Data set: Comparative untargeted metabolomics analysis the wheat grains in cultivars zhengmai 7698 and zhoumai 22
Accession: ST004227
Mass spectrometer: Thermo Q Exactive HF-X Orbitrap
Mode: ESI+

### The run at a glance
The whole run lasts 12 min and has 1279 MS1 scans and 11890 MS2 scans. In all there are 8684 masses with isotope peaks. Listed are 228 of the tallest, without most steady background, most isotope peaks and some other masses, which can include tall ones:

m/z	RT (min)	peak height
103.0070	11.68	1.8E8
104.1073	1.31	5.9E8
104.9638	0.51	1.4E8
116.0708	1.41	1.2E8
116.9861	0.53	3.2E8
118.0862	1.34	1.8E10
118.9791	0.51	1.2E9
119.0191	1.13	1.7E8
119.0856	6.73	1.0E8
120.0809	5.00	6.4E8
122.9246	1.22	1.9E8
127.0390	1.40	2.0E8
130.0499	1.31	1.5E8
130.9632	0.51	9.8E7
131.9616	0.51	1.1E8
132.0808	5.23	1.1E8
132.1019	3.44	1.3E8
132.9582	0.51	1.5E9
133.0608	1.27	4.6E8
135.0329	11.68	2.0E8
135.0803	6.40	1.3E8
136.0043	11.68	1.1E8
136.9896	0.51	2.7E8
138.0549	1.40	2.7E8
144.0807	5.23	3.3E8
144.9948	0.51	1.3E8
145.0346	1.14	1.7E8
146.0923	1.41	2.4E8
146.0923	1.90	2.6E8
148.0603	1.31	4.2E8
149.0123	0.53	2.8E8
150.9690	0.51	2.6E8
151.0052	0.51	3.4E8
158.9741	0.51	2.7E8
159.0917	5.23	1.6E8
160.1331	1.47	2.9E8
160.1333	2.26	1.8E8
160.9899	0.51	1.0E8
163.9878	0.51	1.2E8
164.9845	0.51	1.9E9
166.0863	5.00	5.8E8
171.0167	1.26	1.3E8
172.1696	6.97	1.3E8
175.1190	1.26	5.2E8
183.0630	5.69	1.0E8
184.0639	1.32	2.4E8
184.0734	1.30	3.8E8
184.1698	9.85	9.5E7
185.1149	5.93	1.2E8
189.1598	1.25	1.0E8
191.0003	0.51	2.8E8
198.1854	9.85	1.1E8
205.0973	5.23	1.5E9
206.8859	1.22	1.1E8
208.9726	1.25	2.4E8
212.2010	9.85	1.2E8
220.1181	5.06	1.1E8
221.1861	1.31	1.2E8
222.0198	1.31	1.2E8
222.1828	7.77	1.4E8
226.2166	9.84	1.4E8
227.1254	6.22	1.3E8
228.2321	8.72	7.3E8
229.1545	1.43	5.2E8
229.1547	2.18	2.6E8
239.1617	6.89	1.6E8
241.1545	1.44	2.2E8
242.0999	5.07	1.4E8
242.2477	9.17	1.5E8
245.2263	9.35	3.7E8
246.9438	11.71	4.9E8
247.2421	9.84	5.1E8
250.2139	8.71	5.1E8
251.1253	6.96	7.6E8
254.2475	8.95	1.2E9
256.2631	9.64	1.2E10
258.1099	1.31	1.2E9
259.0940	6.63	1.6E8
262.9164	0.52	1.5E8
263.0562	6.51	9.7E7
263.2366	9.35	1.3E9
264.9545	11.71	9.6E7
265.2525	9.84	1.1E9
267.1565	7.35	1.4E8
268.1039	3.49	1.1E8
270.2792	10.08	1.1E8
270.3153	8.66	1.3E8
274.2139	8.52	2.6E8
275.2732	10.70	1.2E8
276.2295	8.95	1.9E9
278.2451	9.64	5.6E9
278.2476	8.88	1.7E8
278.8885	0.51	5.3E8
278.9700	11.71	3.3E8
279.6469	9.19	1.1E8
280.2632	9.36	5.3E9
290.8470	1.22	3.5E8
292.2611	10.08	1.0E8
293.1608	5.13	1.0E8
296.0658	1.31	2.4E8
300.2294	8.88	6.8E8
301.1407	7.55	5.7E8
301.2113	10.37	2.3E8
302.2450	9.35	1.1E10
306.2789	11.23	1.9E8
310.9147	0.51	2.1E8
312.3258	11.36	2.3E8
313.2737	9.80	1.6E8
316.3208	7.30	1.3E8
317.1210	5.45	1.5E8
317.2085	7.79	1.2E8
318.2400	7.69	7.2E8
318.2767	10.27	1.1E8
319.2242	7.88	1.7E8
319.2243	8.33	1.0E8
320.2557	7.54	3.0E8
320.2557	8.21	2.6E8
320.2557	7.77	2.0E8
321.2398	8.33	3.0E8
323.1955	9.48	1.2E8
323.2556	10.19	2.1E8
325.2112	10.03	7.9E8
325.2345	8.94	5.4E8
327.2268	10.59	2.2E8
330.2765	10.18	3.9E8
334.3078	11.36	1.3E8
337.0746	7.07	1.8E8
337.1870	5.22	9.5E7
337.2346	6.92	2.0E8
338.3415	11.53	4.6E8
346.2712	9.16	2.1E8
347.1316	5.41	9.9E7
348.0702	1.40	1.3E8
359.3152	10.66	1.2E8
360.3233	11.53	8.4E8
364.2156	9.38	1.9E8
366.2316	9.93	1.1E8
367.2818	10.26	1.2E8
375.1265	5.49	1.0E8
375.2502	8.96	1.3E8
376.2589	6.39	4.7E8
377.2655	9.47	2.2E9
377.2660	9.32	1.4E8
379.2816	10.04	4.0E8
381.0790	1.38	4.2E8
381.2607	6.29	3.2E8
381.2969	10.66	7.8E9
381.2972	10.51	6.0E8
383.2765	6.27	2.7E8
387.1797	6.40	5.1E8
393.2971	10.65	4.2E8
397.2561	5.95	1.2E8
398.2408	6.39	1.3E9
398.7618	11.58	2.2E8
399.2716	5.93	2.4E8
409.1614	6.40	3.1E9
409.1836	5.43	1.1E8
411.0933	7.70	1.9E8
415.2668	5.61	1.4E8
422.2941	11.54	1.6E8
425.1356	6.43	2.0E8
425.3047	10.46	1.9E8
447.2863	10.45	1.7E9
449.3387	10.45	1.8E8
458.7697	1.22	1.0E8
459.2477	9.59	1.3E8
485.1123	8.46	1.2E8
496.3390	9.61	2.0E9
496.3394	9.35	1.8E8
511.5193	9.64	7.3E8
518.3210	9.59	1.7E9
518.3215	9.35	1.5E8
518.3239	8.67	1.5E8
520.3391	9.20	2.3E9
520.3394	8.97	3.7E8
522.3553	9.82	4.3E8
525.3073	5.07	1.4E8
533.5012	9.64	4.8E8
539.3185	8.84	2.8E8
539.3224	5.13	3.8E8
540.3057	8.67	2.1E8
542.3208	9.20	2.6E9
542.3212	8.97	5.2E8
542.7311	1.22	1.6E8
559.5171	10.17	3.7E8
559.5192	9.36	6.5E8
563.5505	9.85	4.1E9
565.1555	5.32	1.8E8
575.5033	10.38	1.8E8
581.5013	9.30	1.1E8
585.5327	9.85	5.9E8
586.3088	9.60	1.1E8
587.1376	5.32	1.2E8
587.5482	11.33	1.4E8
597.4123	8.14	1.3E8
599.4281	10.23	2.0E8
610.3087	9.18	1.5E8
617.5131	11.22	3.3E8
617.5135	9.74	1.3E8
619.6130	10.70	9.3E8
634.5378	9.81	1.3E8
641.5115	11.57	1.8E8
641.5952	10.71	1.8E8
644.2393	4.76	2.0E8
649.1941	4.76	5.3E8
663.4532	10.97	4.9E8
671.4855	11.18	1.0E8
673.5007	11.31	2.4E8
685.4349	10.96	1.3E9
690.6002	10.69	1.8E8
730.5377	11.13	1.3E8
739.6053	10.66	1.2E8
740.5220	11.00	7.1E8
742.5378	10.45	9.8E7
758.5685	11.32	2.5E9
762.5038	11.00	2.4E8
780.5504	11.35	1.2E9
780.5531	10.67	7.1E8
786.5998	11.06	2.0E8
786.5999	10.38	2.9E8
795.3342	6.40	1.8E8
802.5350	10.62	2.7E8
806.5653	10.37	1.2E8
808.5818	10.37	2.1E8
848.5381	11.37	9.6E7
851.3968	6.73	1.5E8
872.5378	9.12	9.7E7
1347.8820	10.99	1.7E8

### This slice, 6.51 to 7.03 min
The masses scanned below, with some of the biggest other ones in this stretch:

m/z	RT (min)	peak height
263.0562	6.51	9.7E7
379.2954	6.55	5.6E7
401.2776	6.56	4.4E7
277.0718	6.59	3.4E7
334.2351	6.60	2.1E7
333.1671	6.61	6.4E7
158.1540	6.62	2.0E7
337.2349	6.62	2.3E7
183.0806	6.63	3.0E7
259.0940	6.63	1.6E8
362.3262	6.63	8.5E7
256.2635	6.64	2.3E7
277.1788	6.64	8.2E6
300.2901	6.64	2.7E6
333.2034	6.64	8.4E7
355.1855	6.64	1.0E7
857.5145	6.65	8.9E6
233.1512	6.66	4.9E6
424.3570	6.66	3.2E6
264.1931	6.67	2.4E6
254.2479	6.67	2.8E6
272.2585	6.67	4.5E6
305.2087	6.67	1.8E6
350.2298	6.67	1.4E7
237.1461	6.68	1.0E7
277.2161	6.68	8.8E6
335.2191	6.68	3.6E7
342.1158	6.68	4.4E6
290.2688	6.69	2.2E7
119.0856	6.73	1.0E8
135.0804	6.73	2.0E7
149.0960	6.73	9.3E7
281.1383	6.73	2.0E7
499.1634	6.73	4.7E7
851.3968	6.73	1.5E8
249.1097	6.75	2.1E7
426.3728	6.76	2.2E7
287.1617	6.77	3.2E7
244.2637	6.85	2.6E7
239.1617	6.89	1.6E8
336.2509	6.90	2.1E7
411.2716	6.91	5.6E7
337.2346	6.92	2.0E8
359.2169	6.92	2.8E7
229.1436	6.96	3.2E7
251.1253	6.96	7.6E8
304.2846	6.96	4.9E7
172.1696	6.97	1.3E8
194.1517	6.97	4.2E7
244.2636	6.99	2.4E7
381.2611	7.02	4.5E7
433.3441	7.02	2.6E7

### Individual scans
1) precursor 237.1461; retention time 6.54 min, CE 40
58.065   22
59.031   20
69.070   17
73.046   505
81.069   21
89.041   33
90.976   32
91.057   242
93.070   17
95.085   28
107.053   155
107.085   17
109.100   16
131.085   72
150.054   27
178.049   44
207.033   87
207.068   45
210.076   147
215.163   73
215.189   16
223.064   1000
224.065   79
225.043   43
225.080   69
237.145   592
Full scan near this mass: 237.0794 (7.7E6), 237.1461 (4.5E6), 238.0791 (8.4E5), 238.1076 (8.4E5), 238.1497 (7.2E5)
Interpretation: The ion is C12H22NaO3+. A better scan would help confirm this. The spectrum may be mixed.

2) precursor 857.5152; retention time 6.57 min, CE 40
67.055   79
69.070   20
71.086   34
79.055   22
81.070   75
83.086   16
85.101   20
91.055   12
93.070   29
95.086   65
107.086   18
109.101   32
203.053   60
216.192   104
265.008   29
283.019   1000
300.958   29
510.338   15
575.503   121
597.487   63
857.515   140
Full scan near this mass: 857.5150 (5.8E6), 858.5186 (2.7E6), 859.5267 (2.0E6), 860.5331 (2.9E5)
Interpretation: Likely formula C43H79O13P ([M+Na]+, ion C43H79NaO13P+). Confidence 0.92.
Assigned peaks: 857.515: precursor | 283.019: C6H13NaO9P+ | 203.053: C6H12NaO6+ | 95.086: C7H11+ | 81.070: C6H9+ | 67.055: C5H7+

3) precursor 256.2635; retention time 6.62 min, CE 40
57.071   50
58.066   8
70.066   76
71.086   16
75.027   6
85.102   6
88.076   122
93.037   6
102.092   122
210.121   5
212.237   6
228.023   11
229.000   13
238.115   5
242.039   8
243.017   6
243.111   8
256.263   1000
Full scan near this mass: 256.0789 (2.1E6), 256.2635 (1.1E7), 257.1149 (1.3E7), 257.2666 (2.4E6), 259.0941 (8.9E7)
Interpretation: The ion is C16H34NO+. Confidence 1.00.
Assigned peaks: 256.263: precursor | 212.237: C14H30N+ | 102.092: C5H12NO+ | 88.076: C4H10NO+ | 85.102: C6H13+ | 71.086: C5H11+ | 70.066: C4H8N+ | 58.066: C3H8N+ | 57.071: C4H9+

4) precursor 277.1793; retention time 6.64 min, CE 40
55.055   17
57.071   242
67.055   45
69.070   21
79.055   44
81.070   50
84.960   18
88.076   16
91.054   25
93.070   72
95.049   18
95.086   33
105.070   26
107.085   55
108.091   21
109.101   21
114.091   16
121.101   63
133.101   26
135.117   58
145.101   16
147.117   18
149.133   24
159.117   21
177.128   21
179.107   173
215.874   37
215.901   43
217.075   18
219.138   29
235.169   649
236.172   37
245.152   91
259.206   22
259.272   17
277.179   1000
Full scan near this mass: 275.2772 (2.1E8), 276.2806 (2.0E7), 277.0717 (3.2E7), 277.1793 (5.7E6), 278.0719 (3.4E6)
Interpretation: The ion is C17H25O3+. Confidence 1.00.
Assigned peaks: 277.179: precursor | 235.169: C15H23O2+ | 219.138: C14H19O2+ | 179.107: C11H15O2+ | 135.117: C10H15+ | 133.101: C10H13+ | 121.101: C9H13+ | 107.085: C8H11+ | 105.070: C8H9+ | 95.086: C7H11+ | 93.070: C7H9+ | 81.070: C6H9+ | 79.055: C6H7+ | 67.055: C5H7+ | 57.071: C4H9+

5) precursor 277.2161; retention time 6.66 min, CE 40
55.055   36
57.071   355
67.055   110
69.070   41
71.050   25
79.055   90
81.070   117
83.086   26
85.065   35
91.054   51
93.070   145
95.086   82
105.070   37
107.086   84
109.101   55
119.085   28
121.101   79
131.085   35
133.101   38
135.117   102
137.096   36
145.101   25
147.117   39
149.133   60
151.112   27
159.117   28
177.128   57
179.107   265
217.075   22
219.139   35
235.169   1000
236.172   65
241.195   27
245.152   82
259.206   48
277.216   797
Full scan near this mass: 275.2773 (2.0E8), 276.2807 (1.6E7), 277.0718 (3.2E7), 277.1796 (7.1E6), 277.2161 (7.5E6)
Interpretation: The ion is C18H29O2+. Confidence 1.00.
Assigned peaks: 277.216: precursor | 259.206: C18H27O+ | 235.169: C15H23O2+ | 179.107: C11H15O2+ | 177.128: C12H17O+ | 149.133: C11H17+ | 135.117: C10H15+ | 121.101: C9H13+ | 109.101: C8H13+ | 107.086: C8H11+ | 95.086: C7H11+ | 93.070: C7H9+ | 91.054: C7H7+ | 81.070: C6H9+ | 79.055: C6H7+ | 69.070: C5H9+ | 67.055: C5H7+ | 57.071: C4H9+

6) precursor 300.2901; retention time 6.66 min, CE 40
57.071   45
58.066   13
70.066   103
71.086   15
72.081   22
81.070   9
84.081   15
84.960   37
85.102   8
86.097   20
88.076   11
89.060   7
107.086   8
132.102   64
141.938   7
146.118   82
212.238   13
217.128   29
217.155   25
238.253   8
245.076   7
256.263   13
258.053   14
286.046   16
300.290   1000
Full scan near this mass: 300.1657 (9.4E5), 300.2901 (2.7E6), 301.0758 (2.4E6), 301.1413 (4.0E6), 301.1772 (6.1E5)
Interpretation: The ion is C18H38NO2+. May be an in-source fragment. Confidence 0.96.
Assigned peaks: 300.290: precursor | 238.253: C16H32N+ | 212.238: C14H30N+ | 146.118: C7H16NO2+ | 132.102: C6H14NO2+ | 107.086: C8H11+ | 88.076: C4H10NO+ | 86.097: C5H12N+ | 85.102: C6H13+ | 84.081: C5H10N+ | 81.070: C6H9+ | 72.081: C4H10N+ | 71.086: C5H11+ | 70.066: C4H8N+ | 58.066: C3H8N+ | 57.071: C4H9+

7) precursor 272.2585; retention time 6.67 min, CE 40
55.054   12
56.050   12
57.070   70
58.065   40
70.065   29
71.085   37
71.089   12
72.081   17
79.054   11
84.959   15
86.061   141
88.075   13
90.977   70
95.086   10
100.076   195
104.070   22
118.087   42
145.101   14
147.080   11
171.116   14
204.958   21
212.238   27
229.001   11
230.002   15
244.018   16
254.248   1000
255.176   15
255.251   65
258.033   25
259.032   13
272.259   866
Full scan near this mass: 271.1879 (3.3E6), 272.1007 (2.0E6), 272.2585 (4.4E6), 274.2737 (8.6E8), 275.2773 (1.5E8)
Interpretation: Likely formula C16H33NO2 ([M+H]+, ion C16H34NO2+). Confidence 0.79.
Chance of each structure for C16H33NO2 [M+H]+: CCCCCCCCCCCCN1CCOC(O)C1 (in silico): 11% | something else: 89%
Assigned peaks: 272.259: precursor | 254.248: C16H32NO+ | 118.087: C5H12NO2+ | 100.076: C5H10NO+ | 86.061: C4H8NO+ | 58.065: C3H8N+ | 57.070: C4H9+

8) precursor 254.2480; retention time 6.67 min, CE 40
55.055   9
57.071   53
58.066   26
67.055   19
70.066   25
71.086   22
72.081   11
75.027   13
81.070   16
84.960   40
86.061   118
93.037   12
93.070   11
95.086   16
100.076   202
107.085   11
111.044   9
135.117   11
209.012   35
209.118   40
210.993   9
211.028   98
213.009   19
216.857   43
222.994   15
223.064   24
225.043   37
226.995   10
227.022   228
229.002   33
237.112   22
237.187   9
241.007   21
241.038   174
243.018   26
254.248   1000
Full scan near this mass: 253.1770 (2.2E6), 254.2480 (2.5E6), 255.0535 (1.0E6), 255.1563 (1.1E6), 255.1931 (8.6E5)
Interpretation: Likely formula C16H31NO ([M+H]+, ion C16H32NO+).

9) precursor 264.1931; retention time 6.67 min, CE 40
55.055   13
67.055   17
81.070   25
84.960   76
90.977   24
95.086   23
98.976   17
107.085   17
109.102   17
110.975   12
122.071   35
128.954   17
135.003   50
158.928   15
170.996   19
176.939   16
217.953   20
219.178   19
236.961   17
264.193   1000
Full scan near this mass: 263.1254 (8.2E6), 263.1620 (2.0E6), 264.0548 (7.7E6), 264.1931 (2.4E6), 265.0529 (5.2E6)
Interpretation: The ion is C14H27NNaO2+. This ion alone may not settle the call. The spectrum may be mixed.

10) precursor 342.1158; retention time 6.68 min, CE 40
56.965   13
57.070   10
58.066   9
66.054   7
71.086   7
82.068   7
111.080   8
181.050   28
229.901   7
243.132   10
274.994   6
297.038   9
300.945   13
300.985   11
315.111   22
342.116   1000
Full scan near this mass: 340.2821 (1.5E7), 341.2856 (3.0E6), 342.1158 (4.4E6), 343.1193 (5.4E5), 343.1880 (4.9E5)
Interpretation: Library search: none. No confident formula. Low-mass fragments fit 71.086 C5H11+, 58.066 C3H8N+, 57.070 C4H9+.

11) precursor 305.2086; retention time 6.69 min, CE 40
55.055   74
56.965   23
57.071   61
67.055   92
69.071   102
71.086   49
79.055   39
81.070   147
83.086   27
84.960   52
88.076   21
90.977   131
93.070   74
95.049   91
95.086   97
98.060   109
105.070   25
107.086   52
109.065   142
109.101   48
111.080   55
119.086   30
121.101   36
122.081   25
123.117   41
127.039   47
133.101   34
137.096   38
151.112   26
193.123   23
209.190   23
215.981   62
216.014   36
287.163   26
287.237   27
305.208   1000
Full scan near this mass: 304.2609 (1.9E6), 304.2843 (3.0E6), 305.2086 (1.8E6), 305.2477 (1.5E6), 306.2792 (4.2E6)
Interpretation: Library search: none. No confident formula. Low-mass fragments fit 123.117 C9H15+, 122.081 C4H12NO3+, 121.101 C9H13+, 109.101 C8H13+, 109.065 C7H9O+, 107.086 C8H11+, 105.070 C8H9+, 98.060 C5H8NO+, 95.086 C7H11+, 95.049 C6H7O+, 93.070 C7H9+, 88.076 C4H10NO+, 83.086 C6H11+, 81.070 C6H9+, 79.055 C6H7+, 71.086 C5H11+, 69.071 C5H9+, 67.055 C5H7+, 57.071 C4H9+, 55.055 C4H7+. The spectrum may be mixed.

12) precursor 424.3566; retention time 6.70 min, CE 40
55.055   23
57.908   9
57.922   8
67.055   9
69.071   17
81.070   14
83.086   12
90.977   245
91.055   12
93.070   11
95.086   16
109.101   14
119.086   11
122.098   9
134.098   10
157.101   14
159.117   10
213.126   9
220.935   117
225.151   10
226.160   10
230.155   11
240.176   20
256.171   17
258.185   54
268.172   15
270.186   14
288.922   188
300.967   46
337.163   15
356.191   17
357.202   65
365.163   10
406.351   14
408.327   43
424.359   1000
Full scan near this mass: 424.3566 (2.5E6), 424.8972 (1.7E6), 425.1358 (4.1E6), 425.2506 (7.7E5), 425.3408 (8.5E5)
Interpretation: Best ion formula, uncertain: C29H46NO+. This ion alone may not settle the call.

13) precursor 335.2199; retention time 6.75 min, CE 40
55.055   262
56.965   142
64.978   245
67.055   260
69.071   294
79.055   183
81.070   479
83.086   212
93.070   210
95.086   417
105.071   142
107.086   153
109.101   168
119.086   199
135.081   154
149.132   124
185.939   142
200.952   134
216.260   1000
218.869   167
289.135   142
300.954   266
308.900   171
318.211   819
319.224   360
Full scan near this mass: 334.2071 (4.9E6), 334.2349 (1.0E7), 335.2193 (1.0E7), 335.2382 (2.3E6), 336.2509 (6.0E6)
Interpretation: Best ion formula, uncertain: C20H31O4+. A better scan would help confirm this.

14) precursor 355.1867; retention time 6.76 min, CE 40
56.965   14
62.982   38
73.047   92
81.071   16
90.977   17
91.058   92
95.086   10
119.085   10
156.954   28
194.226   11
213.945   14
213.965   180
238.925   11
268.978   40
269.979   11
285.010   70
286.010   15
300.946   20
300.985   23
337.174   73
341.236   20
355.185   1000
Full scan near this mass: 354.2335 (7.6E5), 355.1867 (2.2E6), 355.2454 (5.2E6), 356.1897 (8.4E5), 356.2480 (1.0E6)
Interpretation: Likely calcium adduct ion: CaC17H33NO2S+. Confidence 0.83. The spectrum may be mixed.

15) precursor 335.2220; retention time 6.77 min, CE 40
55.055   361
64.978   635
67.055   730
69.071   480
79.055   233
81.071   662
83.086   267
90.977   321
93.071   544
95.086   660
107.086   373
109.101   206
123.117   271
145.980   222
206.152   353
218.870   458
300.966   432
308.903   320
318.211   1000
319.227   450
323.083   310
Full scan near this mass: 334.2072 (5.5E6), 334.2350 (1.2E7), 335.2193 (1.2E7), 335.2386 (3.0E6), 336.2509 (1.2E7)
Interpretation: The ion is C20H31O4+. Confidence 0.94.
Assigned peaks: 123.117: C9H15+ | 109.101: C8H13+ | 107.086: C8H11+ | 95.086: C7H11+ | 93.071: C7H9+ | 83.086: C6H11+ | 81.071: C6H9+ | 79.055: C6H7+ | 69.071: C5H9+ | 67.055: C5H7+ | 55.055: C4H7+

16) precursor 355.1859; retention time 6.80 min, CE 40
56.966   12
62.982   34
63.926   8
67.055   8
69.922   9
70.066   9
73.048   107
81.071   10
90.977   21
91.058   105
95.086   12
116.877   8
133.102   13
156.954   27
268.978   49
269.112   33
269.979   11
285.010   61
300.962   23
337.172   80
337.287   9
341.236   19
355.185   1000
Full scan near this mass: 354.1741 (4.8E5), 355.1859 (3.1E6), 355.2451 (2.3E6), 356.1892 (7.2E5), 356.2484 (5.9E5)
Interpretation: Likely calcium adduct ion: CaC17H33NO2S+. Confidence 0.83.

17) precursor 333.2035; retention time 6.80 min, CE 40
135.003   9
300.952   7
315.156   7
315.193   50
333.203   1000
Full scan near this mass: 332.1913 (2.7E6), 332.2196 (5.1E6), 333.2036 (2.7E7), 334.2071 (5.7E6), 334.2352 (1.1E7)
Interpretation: Likely formula C18H30O4 ([M+Na]+, ion C18H30NaO4+). A better scan would help confirm this. Confidence 0.72.
Assigned peaks: 333.203: precursor | 315.193: C18H28NaO3+

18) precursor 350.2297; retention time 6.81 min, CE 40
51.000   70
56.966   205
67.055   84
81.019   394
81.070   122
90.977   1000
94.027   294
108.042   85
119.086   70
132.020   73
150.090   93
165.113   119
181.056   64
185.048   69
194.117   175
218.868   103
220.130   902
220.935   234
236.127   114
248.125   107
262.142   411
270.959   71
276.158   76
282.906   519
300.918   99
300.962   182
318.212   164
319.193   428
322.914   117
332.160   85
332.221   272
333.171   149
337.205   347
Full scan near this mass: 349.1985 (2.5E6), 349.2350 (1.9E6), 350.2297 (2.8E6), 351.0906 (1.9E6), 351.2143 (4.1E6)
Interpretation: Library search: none. No confident formula. Mass differences fit H2O to 332.221. Low-mass fragments fit 119.086 C9H11+, 81.070 C6H9+, 67.055 C5H7+.

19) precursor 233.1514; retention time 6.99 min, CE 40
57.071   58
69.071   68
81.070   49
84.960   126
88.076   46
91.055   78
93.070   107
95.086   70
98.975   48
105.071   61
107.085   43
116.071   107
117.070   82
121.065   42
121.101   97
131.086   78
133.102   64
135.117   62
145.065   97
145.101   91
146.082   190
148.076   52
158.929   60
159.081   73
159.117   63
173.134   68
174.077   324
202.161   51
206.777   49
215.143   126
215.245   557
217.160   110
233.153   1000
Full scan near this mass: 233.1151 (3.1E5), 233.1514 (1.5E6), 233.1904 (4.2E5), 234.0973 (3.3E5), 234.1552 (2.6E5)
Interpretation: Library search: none. No confident formula. Low-mass fragments fit 159.117 C12H15+, 146.082 C6H12NO3+, 135.117 C10H15+, 121.101 C9H13+, 116.071 C5H10NO2+, 107.085 C8H11+, 95.086 C7H11+, 93.070 C7H9+, 88.076 C4H10NO+, 81.070 C6H9+, 69.071 C5H9+, 57.071 C4H9+.

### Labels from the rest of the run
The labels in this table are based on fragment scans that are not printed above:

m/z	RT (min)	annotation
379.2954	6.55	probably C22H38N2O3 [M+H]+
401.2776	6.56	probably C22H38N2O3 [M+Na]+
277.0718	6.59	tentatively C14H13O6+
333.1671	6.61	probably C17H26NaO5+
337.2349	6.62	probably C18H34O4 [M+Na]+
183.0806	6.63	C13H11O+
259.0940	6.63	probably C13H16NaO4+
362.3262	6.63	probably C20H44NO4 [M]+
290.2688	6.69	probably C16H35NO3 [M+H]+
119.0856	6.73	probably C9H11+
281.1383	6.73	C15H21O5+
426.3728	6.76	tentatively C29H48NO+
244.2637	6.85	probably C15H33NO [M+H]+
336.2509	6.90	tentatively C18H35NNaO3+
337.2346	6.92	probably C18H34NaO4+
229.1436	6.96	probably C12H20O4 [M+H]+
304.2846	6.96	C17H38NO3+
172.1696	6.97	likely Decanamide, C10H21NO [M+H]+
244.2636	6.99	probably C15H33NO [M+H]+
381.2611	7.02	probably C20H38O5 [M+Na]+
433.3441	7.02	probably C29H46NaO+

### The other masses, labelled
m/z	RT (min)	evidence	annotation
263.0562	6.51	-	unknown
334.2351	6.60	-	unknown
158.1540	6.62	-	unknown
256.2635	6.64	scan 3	C16H34NO+
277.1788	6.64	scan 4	C17H25O3+
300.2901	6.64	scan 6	C18H38NO2+
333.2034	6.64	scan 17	probably C18H30O4 [M+Na]+
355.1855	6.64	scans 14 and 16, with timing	probably [M+2Na-H]+ of the molecule that gives 333.2034 (C18H30O4)
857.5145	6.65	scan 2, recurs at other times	probably C43H79O13P [M+Na]+ (perhaps background, or a peak's tail)
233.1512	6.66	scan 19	unknown
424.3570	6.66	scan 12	tentatively C29H46NO+
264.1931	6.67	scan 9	probably C14H27NNaO2+ (the spectrum may be mixed)
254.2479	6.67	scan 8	probably C16H31NO [M+H]+
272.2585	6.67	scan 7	probably C16H33NO2 [M+H]+
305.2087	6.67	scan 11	unknown
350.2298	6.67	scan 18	unknown
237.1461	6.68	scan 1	probably C12H22NaO3+ (the spectrum may be mixed)
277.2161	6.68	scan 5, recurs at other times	C18H29O2+ (perhaps background, or a peak's tail)
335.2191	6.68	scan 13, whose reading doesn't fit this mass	unknown
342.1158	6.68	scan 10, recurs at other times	unknown (perhaps background, or a peak's tail)
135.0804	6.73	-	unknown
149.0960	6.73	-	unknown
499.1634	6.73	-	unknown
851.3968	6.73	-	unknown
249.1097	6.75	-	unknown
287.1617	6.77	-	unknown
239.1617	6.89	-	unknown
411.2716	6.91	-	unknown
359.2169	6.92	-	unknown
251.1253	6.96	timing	probably [M+Na]+ of the molecule that gives 229.1436 (C12H20O4)
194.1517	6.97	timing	probably [M+Na]+ of the molecule that gives 172.1696 (likely Decanamide)

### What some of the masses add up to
- At 6.64 min, 2 masses probably come from one molecule, C18H30O4: 333.2034 [M+Na]+ and 355.1855 [M+2Na-H]+.
- At 6.96 min, 2 masses probably come from one molecule, C12H20O4: 229.1436 [M+H]+ and 251.1253 [M+Na]+.
- At 6.97 min, 2 masses probably come from one molecule, likely Decanamide (C10H21NO): 172.1696 [M+H]+ and 194.1517 [M+Na]+.